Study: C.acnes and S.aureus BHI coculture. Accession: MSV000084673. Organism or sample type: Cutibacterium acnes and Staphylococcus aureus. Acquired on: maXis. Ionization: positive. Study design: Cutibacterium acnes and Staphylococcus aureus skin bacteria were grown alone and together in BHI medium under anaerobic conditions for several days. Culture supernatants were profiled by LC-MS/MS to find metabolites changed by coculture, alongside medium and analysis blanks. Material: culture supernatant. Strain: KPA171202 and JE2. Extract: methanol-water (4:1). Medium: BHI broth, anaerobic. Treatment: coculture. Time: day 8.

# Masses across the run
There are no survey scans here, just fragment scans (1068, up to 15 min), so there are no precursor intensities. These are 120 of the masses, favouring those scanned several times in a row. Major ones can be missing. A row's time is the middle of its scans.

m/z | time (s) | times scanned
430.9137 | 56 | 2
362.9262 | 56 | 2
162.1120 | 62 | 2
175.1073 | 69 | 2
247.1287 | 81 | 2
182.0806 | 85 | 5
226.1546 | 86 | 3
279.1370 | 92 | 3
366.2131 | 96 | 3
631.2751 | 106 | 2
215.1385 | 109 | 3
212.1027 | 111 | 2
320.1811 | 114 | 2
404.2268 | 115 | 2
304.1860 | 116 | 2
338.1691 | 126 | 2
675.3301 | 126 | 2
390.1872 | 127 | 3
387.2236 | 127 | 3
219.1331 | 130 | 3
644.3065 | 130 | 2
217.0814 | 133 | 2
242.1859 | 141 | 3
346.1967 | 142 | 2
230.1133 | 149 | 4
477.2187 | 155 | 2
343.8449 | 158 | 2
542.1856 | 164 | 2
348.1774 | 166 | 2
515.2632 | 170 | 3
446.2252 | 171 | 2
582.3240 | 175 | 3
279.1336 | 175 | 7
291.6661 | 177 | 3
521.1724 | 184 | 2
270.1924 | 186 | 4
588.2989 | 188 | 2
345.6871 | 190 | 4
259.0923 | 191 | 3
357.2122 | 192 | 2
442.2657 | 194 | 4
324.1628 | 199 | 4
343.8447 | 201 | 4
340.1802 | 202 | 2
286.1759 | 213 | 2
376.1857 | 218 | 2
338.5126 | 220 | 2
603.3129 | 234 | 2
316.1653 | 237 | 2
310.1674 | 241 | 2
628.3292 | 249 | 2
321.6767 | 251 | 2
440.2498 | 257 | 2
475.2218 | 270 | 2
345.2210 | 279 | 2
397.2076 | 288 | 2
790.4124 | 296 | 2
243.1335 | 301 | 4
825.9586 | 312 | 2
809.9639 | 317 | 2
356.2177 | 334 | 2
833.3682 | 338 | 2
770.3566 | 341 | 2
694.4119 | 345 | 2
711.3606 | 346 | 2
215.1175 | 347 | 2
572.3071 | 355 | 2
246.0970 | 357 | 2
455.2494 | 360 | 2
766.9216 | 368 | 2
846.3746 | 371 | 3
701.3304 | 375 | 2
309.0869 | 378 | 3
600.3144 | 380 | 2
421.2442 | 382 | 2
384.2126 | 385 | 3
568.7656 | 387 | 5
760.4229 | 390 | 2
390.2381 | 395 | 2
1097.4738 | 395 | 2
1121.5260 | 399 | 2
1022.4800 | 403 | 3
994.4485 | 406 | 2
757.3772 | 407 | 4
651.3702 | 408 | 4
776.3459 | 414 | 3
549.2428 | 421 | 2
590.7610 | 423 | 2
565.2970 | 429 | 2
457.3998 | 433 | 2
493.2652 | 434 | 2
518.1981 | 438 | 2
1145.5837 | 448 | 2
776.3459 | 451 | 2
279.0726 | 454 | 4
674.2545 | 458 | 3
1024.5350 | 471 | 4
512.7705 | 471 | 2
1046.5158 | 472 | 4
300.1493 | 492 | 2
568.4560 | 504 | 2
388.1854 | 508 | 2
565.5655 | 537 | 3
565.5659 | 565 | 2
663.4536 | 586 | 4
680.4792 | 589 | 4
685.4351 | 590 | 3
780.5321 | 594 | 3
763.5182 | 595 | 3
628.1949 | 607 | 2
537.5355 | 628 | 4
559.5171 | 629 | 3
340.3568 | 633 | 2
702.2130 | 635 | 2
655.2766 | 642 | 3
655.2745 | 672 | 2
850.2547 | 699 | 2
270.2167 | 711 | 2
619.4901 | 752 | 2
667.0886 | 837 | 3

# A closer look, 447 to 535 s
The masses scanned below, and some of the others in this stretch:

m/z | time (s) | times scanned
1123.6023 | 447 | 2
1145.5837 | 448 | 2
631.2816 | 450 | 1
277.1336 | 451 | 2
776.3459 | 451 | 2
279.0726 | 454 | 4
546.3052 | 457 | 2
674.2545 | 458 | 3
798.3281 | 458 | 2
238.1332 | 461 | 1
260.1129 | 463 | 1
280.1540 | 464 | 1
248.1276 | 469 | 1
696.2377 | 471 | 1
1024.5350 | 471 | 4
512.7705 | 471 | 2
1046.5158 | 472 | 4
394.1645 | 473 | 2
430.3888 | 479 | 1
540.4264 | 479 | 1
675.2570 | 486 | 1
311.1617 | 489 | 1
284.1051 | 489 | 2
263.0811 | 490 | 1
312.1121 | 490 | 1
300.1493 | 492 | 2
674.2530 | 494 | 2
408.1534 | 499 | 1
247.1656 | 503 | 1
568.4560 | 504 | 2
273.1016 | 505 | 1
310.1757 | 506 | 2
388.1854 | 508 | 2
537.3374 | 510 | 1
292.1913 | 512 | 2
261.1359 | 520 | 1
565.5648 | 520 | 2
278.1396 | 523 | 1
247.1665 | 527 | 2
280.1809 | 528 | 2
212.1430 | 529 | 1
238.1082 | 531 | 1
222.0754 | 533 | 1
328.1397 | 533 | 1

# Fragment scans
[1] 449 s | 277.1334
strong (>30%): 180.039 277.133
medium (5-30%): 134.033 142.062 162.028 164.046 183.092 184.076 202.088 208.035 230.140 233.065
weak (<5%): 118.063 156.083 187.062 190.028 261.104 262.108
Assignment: Ion formula probably C18H17N2O+. This scan alone may not settle the call.

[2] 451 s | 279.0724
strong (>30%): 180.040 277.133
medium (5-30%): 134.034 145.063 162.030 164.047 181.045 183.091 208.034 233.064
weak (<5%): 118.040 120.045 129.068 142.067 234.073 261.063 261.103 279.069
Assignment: Ion formula probably C11H11N4O5+. This scan alone may not settle the call.

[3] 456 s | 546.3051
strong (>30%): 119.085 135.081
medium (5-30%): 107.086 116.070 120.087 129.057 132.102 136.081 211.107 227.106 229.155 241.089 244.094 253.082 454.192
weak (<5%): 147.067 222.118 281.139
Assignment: Low-mass fragments fit 132.102 C6H14NO2+, 119.085 C9H11+, 116.070 C5H10NO2+.

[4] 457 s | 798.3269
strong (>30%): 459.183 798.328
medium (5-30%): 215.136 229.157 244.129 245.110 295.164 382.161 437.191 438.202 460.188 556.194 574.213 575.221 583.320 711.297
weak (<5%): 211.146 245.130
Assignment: Likely formula C35H49N7O13 ([M+Na]+, ion C35H49N7NaO13+). Another ion of the same compound would help confirm this. Confidence 0.85.
Annotated peaks: 215.136 C8H20N2NaO3+; 245.110 C8H18N2NaO5+; 711.297 C34H43N6O11+; 798.328 C35H49N7NaO13+ (precursor)

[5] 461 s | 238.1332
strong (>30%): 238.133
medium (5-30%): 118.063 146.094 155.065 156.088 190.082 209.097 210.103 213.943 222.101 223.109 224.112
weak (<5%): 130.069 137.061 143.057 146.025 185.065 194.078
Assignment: Likely formula C15H15N3 ([M+H]+, ion C15H16N3+).

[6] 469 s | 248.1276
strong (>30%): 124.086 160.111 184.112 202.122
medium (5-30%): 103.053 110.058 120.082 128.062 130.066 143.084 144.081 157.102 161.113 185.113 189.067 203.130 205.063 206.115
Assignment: Precursor loses C2H2O to 206.115, CH2O2 to 202.122, CH2O2 + H2O to 184.112. Low-mass fragments fit 160.111 C11H14N+, 144.081 C10H10N+, 143.084 C11H11+, 124.086 C6H10N3+, 103.053 C8H7+.

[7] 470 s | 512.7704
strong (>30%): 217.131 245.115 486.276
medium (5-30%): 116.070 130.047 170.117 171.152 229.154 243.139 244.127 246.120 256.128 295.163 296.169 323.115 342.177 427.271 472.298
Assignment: Low-mass fragments fit 170.117 C9H16NO2+, 116.070 C5H10NO2+.

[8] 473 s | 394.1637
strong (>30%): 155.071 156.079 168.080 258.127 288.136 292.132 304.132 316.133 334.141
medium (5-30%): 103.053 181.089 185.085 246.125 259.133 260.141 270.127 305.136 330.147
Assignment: Ion formula probably C23H24NO5+. Confidence 0.79.
Annotated peaks: 103.053 C8H7+; 155.071 C11H9N+•; 156.079 C11H10N+; 168.080 C12H10N+; 181.089 C13H11N+•; 246.125 C18H16N+; 258.127 C19H16N+; 260.141 C19H18N+; 270.127 C20H16N+; 288.136 C20H18NO+; 292.132 C19H18NO2+; 304.132 C20H18NO2+ (loss of C3H6O3); 316.133 C21H18NO2+ (loss of C2H6O3); 330.147 C22H20NO2+ (loss of CH2O2 + H2O); 334.141 C21H20NO3+ (loss of C2H4O2)

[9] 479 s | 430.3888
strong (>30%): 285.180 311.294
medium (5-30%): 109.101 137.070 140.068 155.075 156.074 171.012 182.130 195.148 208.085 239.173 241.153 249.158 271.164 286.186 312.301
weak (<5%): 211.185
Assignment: Ion formula probably C25H52NO4+. Confidence 0.83.
Annotated peaks: 109.101 C8H13+; 311.294 C20H39O2+

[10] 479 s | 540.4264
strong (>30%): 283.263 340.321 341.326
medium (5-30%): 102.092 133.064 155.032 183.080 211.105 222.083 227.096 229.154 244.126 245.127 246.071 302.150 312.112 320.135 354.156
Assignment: Ion formula probably C31H58NO6+. This scan alone may not settle the call.

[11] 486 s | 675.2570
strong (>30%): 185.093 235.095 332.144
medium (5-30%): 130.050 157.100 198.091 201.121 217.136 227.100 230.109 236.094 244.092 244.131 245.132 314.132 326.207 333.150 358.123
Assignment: Low-mass fragments fit 157.100 C12H13+.

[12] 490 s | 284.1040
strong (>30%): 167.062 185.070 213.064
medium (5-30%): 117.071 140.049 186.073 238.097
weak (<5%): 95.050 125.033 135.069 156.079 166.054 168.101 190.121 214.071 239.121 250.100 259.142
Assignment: Ion formula probably C15H14N3O3+. This scan alone may not settle the call. Confidence 0.62.
Annotated peaks: 140.049 C10H6N+; 185.070 C11H9N2O+ (loss of C4H5NO2); 213.064 C12H9N2O2+ (loss of C3H5NO); 238.097 C14H12N3O+ (loss of CH2O2)

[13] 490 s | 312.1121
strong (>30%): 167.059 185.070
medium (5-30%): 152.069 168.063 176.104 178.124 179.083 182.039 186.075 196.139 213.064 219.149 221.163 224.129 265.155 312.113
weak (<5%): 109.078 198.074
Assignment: Likely formula C20H13N3O ([M+H]+, ion C20H14N3O+). This scan alone may not settle the call. Confidence 0.92.
Annotated peaks: 167.059 C11H7N2+; 185.070 C11H9N2O+; 312.113 C20H14N3O+ (precursor)
Possible structures for C20H13N3O [M+H]+ (probability): (1H-Indol-3-yl)(9H-pyrido[3,4-b]indol-1-yl)methanone, O=C(c1c[nH]c2ccccc12)c1nccc2c1[nH]c1ccccc12, p=0.14; Marinoquinoline F, O=C(c1c[nH]c2ccccc12)c1nc2ccccc2c2cc[nH]c12, p=0.09; something else, p=0.77

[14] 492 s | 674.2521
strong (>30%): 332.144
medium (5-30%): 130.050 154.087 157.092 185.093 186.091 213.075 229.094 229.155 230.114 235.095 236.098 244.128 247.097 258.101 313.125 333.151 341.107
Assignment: Low-mass fragments fit 130.050 C5H8NO3+.

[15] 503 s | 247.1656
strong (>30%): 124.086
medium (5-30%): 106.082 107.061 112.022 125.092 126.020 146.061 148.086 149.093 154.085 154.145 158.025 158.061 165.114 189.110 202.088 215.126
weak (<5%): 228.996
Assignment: Ion formula probably C12H19N6+. This scan alone may not settle the call. Confidence 0.89.
Annotated peaks: 124.086 C6H10N3+; 148.086 C8H10N3+ (loss of C4H9N3)

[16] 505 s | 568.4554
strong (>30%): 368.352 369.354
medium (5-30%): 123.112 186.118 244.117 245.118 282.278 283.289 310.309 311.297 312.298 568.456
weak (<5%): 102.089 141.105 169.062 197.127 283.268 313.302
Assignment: Likely formula C33H61NO6 ([M+H]+, ion C33H62NO6+). This scan alone may not settle the call. Confidence 0.79.
Annotated peaks: 244.117 C11H18NO5+; 282.278 C18H36NO+; 310.309 C20H40NO+; 368.352 C23H46NO2+; 568.456 C33H62NO6+ (precursor)
Possible structures for C33H61NO6 [M+H]+ (probability): CCCCCCCCCCCCCCCCCC(=O)OCCN1C(C)(C)CC(OC(=O)CCC(=O)O)CC1(C)C (in silico), p=0.15; something else, p=0.85

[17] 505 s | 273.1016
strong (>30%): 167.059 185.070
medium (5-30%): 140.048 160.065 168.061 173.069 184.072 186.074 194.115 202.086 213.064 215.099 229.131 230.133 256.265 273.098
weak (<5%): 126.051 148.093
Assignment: Ion formula probably C18H13N2O+. Confidence 0.60.
Annotated peaks: 140.048 C10H6N+; 167.059 C11H7N2+; 185.070 C11H9N2O+ (loss of C7H4); 273.098 C18H13N2O+ (precursor)
Possible structures for C18H12N2O [M+H]+ (probability): phenyl(9H-pyrido[3,4-b]indol-1-yl)methanone, O=C(c1ccccc1)c1nccc2c1[nH]c1ccccc12, p=0.13; something else, p=0.87

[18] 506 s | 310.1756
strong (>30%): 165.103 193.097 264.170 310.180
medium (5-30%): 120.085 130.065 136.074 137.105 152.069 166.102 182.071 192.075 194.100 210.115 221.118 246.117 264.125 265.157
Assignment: Likely formula C15H23N3O4 ([M+H]+, ion C15H24N3O4+). Confidence 0.81.
Annotated peaks: 130.065 C9H8N+; 193.097 C10H13N2O2+; 264.170 C14H22N3O2+ (loss of CH2O2)

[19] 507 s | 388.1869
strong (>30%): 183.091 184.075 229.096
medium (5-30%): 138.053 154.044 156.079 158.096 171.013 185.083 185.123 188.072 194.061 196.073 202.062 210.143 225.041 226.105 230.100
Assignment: Low-mass fragments fit 158.096 C11H12N+, 156.079 C11H10N+.

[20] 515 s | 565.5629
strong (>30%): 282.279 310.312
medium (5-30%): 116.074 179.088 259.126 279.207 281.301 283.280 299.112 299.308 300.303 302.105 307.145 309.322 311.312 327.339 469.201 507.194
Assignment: Ion formula probably C36H73N2O2+. This scan alone may not settle the call.

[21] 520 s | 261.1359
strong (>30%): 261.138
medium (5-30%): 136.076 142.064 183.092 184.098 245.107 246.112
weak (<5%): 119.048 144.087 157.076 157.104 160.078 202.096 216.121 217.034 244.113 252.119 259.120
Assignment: Tentative formulas, best first: C11H22N2O3P+ 0.08. Low-mass fragments fit 157.076 C10H9N2+, 142.064 C10H8N+.

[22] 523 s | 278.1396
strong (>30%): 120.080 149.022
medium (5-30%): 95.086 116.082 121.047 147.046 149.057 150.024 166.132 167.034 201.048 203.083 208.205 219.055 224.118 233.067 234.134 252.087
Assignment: Likely formula C15H19NO4 ([M+H]+, ion C15H20NO4+). This scan alone may not settle the call. Confidence 0.74.
Annotated peaks: 95.086 C7H11+; 120.080 C8H10N+; 149.022 C8H5O3+

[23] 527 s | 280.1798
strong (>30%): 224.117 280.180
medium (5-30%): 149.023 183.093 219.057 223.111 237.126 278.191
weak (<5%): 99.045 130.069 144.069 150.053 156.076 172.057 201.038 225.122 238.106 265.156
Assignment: Ion formula probably C18H22N3+. Confidence 0.58.
Annotated peaks: 224.117 C14H14N3+ (loss of C4H8); 280.180 C18H22N3+ (precursor)

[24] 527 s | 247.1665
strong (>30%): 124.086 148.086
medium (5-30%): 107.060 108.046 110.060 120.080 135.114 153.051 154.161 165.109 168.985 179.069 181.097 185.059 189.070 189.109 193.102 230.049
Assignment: Ion formula probably C12H19N6+. Another ion of the same compound would help confirm this. Confidence 0.63.
Annotated peaks: 107.060 C6H7N2+; 120.080 C8H10N+; 124.086 C6H10N3+; 148.086 C8H10N3+ (loss of C4H9N3)

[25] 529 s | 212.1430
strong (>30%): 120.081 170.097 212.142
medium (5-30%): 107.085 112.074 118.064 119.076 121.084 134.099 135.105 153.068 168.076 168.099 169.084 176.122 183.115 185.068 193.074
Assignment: Likely formula C15H17N ([M+H]+, ion C15H18N+). Confidence 0.93. Likely class: Benzene and substituted derivatives. This scan alone may not settle the call.
Annotated peaks: 107.085 C8H11+; 118.064 C8H8N+ (loss of C7H10); 120.081 C8H10N+ (loss of C7H8); 153.068 C12H9+ (loss of C3H9N); 183.115 C14H15+ (loss of CH3N); 212.142 C15H18N+ (precursor)
Possible structures for C15H17N [M+H]+ (probability): N-phenyl-4-propan-2-ylaniline, CC(C)c1ccc(Nc2ccccc2)cc1, p=0.48; something else, p=0.52

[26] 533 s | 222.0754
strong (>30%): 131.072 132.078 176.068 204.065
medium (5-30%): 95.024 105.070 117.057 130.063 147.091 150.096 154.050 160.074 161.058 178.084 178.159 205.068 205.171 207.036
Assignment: Likely formula C11H11NO4 ([M+H]+, ion C11H12NO4+). This scan alone may not settle the call. Confidence 0.84.
Annotated peaks: 105.070 C8H9+; 117.057 C8H7N+•; 131.072 C9H9N+•; 204.065 C11H10NO3+ (loss of H2O)

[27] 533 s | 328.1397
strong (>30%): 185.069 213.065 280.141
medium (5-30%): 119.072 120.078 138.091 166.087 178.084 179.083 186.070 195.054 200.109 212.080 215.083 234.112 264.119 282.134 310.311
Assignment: Ion formula probably C16H18N5O3+. Confidence 0.54.
Annotated peaks: 119.072 C8H9N+•; 138.091 C8H12NO+; 178.084 C8H10N4O+•; 185.069 C11H9N2O+; 195.054 C12H7N2O+; 213.065 C12H9N2O2+; 264.119 C12H16N4O3+•; 282.134 C15H16N5O+ (loss of CH2O2)

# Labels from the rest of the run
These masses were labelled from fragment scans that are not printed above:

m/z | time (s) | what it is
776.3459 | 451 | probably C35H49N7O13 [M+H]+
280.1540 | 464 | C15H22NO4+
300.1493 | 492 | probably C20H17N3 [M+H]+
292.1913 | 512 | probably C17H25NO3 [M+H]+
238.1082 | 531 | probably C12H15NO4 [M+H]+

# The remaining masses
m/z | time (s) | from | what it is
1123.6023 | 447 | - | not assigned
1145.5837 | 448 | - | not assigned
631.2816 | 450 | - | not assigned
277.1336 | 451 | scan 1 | tentatively C18H17N2O+
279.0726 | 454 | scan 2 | tentatively C11H11N4O5+
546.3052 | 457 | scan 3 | not assigned
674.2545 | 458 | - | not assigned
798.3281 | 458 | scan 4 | probably C35H49N7O13 [M+Na]+
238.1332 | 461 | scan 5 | probably C15H15N3 [M+H]+
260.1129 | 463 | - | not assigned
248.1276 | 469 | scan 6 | not assigned
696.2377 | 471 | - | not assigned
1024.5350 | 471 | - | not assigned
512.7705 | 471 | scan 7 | not assigned
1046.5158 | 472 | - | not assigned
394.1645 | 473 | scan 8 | tentatively C23H24NO5+
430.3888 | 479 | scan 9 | tentatively C25H52NO4+
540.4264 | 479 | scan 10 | tentatively C31H58NO6+
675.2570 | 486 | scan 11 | not assigned
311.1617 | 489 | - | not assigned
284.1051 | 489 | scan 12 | tentatively C15H14N3O3+
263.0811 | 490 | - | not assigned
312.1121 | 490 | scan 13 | probably C20H13N3O [M+H]+
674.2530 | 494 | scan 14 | not assigned
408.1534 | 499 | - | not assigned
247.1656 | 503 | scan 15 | tentatively C12H19N6+
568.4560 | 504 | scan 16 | probably C33H61NO6 [M+H]+
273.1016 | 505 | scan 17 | tentatively C18H13N2O+
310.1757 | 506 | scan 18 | probably C15H23N3O4 [M+H]+
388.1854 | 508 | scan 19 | not assigned
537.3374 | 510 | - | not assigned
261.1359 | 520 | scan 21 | not assigned
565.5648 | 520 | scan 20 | tentatively C36H73N2O2+
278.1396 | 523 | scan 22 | probably C15H19NO4 [M+H]+
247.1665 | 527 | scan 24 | tentatively C12H19N6+
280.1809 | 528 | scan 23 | tentatively C18H22N3+
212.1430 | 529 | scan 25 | probably C15H17N [M+H]+
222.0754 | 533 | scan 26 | probably C11H11NO4 [M+H]+
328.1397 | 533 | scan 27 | tentatively C16H18N5O3+